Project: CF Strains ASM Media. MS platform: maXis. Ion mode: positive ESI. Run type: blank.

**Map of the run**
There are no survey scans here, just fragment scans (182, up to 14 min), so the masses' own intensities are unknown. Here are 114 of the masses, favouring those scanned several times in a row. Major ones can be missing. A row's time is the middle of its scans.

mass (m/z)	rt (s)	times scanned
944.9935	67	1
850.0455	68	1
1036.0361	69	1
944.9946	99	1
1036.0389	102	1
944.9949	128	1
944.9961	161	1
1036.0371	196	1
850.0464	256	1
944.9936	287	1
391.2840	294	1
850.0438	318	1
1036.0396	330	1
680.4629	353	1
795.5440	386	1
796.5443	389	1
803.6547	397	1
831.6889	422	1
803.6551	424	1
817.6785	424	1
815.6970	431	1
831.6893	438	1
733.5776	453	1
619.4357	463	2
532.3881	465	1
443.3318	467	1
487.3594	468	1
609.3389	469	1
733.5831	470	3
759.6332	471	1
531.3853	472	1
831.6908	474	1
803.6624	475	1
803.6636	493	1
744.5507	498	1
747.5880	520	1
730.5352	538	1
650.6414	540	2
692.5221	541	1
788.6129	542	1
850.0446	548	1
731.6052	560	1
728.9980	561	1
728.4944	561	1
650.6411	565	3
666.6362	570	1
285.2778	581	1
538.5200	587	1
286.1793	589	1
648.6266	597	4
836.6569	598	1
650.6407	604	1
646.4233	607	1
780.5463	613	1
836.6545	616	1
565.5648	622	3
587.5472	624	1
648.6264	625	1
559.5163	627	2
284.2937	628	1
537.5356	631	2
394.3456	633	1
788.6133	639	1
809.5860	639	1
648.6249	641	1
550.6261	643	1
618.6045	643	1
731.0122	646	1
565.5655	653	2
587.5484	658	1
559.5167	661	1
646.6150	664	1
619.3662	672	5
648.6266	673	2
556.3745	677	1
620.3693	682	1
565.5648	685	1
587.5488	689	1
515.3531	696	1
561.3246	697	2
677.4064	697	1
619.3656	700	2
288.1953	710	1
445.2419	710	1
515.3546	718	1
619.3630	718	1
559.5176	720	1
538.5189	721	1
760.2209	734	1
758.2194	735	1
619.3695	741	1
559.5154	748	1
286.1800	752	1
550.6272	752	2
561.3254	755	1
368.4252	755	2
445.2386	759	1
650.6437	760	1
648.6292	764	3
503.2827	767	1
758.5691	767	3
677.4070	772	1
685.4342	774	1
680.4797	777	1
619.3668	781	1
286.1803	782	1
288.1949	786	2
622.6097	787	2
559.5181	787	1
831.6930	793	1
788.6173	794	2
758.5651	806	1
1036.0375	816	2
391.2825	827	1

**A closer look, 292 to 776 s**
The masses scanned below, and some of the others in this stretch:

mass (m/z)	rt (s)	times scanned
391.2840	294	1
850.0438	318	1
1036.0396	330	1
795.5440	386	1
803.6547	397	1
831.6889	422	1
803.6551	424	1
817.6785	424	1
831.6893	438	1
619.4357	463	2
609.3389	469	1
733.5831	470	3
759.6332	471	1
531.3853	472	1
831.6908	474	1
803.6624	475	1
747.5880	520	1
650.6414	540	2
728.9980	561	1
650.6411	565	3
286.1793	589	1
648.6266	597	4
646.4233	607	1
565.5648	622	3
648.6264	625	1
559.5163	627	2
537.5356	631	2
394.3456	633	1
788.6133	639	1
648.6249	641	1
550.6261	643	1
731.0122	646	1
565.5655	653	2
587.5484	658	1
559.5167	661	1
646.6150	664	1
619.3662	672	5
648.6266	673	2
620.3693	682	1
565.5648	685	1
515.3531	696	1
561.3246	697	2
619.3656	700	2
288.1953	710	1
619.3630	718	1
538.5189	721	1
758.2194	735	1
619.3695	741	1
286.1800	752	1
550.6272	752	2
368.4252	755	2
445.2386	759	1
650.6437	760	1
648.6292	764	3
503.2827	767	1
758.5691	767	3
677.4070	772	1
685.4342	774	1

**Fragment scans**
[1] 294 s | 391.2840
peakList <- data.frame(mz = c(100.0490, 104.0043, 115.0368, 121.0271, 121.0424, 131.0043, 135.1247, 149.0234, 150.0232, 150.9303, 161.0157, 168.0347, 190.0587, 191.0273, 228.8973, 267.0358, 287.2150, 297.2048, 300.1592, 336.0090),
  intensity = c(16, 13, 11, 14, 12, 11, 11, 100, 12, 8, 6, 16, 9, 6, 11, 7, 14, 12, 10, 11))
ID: C24H39O4+; most likely C24H38O4 as [M+H]+. No structure assigned. Some main peaks are unassigned, so the spectrum may be mixed.

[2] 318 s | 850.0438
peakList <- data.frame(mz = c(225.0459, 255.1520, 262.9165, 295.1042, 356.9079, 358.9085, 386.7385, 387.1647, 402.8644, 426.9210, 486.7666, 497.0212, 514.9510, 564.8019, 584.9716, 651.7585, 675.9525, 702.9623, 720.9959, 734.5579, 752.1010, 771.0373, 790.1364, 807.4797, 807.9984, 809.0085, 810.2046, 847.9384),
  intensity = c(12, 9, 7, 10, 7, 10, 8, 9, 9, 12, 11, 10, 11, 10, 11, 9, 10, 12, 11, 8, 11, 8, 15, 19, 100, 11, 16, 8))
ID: Neutral losses: C3H6 to 807.9984, C5H7NO3 to 720.9959. No formula scored well. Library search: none.

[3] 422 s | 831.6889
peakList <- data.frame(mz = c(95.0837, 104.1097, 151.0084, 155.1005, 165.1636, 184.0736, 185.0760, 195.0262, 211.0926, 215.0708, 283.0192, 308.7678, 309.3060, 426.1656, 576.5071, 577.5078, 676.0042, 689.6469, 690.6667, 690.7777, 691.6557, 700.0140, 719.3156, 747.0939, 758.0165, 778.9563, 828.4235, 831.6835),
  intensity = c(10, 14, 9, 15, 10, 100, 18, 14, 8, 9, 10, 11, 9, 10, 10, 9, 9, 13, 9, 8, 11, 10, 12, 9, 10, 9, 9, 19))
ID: Ion formula probably C47H96N2O7P+. A better scan would help confirm this.

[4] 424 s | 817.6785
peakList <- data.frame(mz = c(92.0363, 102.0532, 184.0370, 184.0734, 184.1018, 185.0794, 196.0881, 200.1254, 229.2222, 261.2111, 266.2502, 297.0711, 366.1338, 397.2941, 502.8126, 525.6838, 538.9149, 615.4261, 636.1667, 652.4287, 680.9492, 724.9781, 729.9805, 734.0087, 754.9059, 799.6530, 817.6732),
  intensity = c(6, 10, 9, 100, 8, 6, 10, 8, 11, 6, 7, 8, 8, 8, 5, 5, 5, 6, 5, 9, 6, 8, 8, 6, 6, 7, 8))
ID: A weak lead: PC O-38:2, C46H90NO7P, [M+NH4]+. Confidence 0.58.
Peak assignments:
184.0370 = C4H11NO5P+
184.0734 = C5H15NO4P+
817.6732 = C46H94N2O7P+ precursor

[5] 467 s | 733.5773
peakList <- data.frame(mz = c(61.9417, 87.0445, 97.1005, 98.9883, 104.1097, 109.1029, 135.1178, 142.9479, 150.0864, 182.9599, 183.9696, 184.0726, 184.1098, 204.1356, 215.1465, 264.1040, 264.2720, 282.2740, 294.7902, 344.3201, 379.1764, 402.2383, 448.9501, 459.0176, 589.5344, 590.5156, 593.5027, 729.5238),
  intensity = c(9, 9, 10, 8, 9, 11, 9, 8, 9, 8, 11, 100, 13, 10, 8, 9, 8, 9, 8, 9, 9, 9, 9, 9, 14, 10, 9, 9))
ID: By mass alone: 135.1178 C10H15+, 97.1005 C7H13+, 87.0445 C4H7O2+. No formula scored well. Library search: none.

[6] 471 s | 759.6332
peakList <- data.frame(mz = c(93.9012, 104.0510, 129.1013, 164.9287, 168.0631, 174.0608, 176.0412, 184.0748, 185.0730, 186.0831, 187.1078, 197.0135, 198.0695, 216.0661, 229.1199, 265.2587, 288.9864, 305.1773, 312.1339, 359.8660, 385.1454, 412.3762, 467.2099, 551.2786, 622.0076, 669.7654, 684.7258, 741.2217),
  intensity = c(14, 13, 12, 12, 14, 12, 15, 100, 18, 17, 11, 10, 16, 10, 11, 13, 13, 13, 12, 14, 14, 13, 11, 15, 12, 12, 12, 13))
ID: A weak lead: SM 38:1;O2, C43H87N2O6P, [M+H]+. A better scan would help confirm this. Confidence 0.65.
Peak assignments:
129.1013 = C6H13N2O+
187.1078 = C8H15N2O3+
312.1339 = C15H23NO4P+
412.3762 = C25H50NO3+

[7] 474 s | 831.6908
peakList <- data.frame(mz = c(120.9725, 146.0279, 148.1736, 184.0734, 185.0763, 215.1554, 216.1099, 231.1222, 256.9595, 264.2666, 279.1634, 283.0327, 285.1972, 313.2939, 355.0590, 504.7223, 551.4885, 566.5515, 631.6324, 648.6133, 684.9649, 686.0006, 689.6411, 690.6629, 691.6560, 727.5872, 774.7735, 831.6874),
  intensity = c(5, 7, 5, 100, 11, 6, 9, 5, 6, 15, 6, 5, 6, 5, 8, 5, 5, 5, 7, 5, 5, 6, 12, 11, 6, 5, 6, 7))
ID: Ion formula probably C47H96N2O7P+. A better scan would help confirm this. Confidence 0.73.
Peak assignments:
184.0734 = C5H15NO4P+
264.2666 = C18H34N+
551.4885 = C30H68N2O4P+
566.5515 = C36H72NO3+
648.6133 = C45H78NO+
831.6874 = C47H96N2O7P+ precursor

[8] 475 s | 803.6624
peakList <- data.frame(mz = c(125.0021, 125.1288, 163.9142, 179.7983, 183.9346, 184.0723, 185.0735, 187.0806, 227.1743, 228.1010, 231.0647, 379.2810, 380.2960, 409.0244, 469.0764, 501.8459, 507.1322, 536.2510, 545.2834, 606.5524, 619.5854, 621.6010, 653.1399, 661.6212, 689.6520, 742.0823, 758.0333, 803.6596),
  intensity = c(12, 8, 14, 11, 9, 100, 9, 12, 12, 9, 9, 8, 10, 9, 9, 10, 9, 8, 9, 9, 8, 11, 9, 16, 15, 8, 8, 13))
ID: A weak lead: SM 40:1;O3, C45H91N2O7P, [M+H]+. Confidence 0.57.
Peak assignments:
184.0723 = C5H15NO4P+
227.1743 = C12H23N2O2+
380.2960 = C26H38NO+
621.6010 = C44H77O+
803.6596 = C45H92N2O7P+ precursor

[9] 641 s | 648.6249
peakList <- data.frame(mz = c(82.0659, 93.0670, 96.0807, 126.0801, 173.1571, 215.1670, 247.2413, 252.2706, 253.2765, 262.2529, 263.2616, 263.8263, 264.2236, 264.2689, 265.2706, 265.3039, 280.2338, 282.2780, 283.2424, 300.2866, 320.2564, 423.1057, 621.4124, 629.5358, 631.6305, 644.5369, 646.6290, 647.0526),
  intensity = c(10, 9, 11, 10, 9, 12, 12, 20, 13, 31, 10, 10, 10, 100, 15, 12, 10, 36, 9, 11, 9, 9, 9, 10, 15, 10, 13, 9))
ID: Probably Cer 42:2;O2, C42H81NO3, as [M+H]+. Confidence 0.74.
Peak assignments:
82.0659 = C5H8N+
96.0807 = C6H10N+
247.2413 = C18H31+
252.2706 = C17H34N+
262.2529 = C18H32N+
264.2689 = C18H34N+
282.2780 = C18H36NO+
283.2424 = C21H31+
320.2564 = C20H34NO2+

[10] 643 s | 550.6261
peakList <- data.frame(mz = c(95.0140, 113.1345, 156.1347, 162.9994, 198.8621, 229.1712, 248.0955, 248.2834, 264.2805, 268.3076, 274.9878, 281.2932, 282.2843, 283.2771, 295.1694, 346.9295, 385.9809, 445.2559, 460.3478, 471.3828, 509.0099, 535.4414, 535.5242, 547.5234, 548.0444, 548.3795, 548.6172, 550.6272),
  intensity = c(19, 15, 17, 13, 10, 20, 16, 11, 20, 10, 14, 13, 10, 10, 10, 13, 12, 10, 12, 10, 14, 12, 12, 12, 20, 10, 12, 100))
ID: Ion formula probably C38H80N+. A better scan would help confirm this. Some main peaks are unassigned, so the spectrum may be mixed.

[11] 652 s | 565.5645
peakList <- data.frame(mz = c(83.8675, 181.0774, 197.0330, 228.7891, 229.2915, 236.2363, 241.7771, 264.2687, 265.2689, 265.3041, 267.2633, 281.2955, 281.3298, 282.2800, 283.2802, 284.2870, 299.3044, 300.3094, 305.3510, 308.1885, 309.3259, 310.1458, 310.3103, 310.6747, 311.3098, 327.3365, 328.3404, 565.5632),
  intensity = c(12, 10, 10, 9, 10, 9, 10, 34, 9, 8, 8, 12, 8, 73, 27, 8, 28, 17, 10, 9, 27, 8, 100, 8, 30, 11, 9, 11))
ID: Ion formula probably C36H73N2O2+. Confidence 0.57.
Peak assignments:
236.2363 = C16H30N+
264.2687 = C18H34N+
281.2955 = C18H37N2+
282.2800 = C18H36NO+
299.3044 = C18H39N2O+
309.3259 = C20H41N2+
310.3103 = C20H40NO+
327.3365 = C20H43N2O+
565.5632 = C36H73N2O2+ precursor
Possible structures for C36H72N2O2 [M+H]+ (probability):
N-[2-(hexadecanoylamino)ethyl]octadecanamide, CCCCCCCCCCCCCCCCCC(=O)NCCNC(=O)CCCCCCCCCCCCCCC 32%
N-[4-(hexadecanoylamino)butyl]hexadecanamide, CCCCCCCCCCCCCCCC(=O)NCCCCNC(=O)CCCCCCCCCCCCCCC 3%
something else 65%

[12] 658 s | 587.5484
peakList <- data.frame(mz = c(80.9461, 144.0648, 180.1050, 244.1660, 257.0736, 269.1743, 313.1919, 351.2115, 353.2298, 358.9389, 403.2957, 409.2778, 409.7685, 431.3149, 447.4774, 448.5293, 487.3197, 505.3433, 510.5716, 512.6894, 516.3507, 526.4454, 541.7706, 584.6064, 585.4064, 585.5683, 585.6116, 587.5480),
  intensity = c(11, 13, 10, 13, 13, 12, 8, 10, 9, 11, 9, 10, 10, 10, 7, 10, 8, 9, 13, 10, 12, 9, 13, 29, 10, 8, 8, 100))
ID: Ion formula probably C36H72N2NaO2+. Another ion of the same compound would help confirm this. Some main peaks are unassigned, so the spectrum may be mixed.

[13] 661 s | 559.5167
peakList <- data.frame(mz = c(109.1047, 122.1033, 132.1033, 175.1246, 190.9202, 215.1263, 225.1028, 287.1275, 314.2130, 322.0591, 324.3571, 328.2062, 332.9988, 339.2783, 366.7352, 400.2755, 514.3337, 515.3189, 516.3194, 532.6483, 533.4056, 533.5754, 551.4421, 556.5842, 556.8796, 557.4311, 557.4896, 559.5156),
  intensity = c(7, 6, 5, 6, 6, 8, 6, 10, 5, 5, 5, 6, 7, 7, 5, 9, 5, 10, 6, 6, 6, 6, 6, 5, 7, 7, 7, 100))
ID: Ion formula probably C34H68N2NaO2+. Another ion of the same compound would help confirm this.

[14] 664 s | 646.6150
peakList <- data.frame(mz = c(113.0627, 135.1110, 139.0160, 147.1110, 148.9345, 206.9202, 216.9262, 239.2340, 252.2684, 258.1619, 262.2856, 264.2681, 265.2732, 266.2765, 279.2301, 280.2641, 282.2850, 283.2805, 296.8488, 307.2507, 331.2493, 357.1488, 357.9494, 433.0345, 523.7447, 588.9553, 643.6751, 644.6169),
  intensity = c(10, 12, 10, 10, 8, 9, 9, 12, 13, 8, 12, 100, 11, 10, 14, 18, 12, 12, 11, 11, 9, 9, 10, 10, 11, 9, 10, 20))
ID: C42H80NO3+; most likely C42H79NO3 as [M+H]+. No structure assigned. Confidence 0.81. Likely class: Sphingolipids.
Peak assignments:
252.2684 = C17H34N+
264.2681 = C18H34N+
279.2301 = C18H31O2+
280.2641 = C18H34NO+

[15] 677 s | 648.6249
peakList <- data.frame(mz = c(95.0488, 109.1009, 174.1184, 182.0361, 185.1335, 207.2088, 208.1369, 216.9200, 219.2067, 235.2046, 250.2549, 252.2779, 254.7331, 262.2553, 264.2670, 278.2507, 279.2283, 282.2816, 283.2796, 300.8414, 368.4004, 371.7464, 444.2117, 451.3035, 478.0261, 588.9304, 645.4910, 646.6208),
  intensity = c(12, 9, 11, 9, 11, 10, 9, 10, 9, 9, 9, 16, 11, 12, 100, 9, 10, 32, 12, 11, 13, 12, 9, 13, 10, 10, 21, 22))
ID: C42H82NO3+; most likely C42H81NO3 as [M+H]+. No structure assigned. Confidence 0.78. Likely class: Sphingolipids. A better scan would help confirm this.
Peak assignments:
95.0488 = C6H7O+
109.1009 = C8H13+
185.1335 = C14H17+
235.2046 = C16H27O+
250.2549 = C17H32N+
264.2670 = C18H34N+
282.2816 = C18H36NO+

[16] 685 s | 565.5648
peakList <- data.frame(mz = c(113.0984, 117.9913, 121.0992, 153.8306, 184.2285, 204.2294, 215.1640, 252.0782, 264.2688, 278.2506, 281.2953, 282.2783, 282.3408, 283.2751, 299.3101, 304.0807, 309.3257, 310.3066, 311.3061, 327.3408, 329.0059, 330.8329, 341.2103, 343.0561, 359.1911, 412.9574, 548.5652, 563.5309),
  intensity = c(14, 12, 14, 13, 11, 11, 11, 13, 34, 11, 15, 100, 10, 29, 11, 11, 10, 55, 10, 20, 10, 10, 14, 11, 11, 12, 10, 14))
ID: Ion formula probably C36H73N2O2+. A better scan would help confirm this. Some main peaks are unassigned, so the spectrum may be mixed.

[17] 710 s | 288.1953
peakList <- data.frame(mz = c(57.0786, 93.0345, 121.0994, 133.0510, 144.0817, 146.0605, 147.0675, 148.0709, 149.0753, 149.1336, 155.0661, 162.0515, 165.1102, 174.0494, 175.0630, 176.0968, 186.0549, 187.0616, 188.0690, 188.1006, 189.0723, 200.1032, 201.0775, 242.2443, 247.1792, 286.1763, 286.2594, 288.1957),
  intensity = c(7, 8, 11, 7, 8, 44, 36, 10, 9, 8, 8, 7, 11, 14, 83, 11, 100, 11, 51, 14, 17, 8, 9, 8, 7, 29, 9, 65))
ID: The ion is C18H26NO2+. A better scan would help confirm this.

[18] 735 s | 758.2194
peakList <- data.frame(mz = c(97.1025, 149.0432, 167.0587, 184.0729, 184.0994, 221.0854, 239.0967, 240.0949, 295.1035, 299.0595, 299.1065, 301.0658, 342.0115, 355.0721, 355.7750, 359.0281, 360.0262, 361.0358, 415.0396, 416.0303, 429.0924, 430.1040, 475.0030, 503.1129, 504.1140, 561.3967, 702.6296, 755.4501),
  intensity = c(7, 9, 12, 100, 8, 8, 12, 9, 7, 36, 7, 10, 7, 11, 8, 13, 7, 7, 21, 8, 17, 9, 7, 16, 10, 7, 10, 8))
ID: Reads as siloxane background ion. A better scan would help confirm this. Confidence 0.90.

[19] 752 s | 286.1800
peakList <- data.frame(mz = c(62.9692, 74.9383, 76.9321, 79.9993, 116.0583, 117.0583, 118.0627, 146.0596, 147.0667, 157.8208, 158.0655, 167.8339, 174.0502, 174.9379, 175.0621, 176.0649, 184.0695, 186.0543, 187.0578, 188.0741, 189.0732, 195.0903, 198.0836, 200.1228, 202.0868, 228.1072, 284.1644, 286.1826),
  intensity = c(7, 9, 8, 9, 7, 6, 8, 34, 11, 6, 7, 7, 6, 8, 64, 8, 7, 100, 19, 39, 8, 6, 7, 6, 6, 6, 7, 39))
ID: C18H24NO2+; most likely C18H23NO2 as [M+H]+. No structure assigned. A better scan would help confirm this. Confidence 0.76.
Peak assignments:
146.0596 = C9H8NO+
186.0543 = C11H8NO2+
202.0868 = C12H12NO2+ (C6H12 lost)
286.1826 = C18H24NO2+ precursor
Possible structures for C18H23NO2 [M+H]+ (probability):
1-hydroxy-2-(non-1-en-1-yl)quinolin-4-one, CCCCCCCC=Cc1cc(=O)c2ccccc2n1O 16%
1-hydroxy-2-[(E)-non-2-enyl]quinolin-4-one, CCCCCCC=CCc1cc(=O)c2ccccc2n1O 3%
something else 81%

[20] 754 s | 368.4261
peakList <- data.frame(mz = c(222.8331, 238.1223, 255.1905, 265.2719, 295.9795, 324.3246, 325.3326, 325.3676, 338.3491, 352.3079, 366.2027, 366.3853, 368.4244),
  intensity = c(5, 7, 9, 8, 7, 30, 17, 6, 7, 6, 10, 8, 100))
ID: Ion formula probably C25H54N+. A better scan would help confirm this.

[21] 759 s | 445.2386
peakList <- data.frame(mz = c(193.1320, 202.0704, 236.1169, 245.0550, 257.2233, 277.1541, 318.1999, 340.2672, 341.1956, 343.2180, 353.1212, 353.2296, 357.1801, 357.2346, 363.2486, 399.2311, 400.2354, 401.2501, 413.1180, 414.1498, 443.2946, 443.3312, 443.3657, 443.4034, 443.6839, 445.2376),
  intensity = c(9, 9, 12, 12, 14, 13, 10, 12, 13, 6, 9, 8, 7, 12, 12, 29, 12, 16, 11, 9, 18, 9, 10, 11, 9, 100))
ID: Neutral losses: CO2 to 401.2501, CH2O2 to 399.2311. No formula scored well. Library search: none.

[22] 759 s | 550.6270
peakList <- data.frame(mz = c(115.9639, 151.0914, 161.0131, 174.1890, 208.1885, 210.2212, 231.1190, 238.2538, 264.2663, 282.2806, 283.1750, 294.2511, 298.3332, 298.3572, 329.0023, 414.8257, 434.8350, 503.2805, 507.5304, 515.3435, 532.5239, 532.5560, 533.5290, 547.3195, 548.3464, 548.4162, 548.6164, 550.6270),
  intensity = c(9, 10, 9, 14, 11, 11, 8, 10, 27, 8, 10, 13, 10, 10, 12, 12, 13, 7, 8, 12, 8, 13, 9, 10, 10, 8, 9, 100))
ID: Ion formula probably C38H80N+.

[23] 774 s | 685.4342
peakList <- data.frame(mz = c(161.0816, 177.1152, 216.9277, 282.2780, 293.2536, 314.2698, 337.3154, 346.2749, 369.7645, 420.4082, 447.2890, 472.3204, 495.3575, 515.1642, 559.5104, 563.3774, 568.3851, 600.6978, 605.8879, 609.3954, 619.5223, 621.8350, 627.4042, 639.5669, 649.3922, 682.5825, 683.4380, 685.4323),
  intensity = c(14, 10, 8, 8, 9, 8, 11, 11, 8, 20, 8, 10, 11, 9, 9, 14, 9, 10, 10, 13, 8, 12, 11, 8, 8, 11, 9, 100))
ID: Ion formula probably C42H63NaO4P+. Another ion of the same compound would help confirm this.

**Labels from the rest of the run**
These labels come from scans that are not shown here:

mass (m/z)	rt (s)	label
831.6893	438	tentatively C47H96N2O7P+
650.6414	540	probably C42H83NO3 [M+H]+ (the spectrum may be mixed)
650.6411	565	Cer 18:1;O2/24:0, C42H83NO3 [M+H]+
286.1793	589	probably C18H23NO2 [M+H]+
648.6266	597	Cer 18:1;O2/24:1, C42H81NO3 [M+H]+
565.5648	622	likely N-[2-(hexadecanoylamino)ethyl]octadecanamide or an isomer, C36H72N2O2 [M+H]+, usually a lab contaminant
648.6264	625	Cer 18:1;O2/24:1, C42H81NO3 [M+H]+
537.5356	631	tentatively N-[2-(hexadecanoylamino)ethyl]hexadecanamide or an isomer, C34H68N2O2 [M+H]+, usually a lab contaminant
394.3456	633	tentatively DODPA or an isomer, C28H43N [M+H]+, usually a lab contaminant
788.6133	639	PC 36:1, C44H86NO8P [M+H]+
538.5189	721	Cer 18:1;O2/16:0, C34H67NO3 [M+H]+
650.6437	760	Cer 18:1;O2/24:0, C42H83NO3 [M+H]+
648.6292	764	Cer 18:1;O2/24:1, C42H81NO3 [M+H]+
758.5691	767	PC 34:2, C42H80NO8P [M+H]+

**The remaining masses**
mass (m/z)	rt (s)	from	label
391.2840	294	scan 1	probably C24H38O4 [M+H]+ (the spectrum may be mixed)
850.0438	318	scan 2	unknown
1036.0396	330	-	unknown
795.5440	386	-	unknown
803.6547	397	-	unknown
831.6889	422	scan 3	tentatively C47H96N2O7P+
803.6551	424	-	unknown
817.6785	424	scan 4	tentatively PC O-38:2, C46H90NO7P [M+NH4]+
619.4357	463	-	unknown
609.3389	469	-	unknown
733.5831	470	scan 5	unknown
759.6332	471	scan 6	tentatively SM 38:1;O2, C43H87N2O6P [M+H]+
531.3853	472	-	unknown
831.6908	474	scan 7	tentatively C47H96N2O7P+
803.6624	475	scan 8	tentatively SM 40:1;O3, C45H91N2O7P [M+H]+
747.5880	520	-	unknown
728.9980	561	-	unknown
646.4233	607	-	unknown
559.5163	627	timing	probably [M+Na]+ of the molecule that gives 537.5356 (tentatively N-[2-(hexadecanoylamino)ethyl]hexadecanamide or an isomer), usually a lab contaminant
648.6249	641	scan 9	likely Cer 42:2;O2, C42H81NO3 [M+H]+
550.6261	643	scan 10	tentatively C38H80N+ (the spectrum may be mixed)
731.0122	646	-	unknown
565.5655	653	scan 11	tentatively C36H73N2O2+
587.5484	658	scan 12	tentatively C36H72N2NaO2+ (the spectrum may be mixed)
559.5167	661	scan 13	tentatively C34H68N2NaO2+
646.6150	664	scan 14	probably C42H79NO3 [M+H]+
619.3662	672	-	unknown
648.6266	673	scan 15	probably C42H81NO3 [M+H]+
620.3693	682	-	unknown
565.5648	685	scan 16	tentatively C36H73N2O2+ (the spectrum may be mixed)
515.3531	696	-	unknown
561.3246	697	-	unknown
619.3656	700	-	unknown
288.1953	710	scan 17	probably C18H26NO2+
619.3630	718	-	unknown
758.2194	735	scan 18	probably a siloxane background ion
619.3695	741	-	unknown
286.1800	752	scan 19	probably C18H23NO2 [M+H]+
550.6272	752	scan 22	tentatively C38H80N+
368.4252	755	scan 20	tentatively C25H54N+
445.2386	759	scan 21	unknown
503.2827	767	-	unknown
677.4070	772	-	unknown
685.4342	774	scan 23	tentatively C42H63NaO4P+

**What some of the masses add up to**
- At 631 s, 2 masses probably come from one molecule, tentatively N-[2-(hexadecanoylamino)ethyl]hexadecanamide or an isomer (C34H68N2O2), usually a lab contaminant: 537.5356 [M+H]+ and 559.5163 [M+Na]+.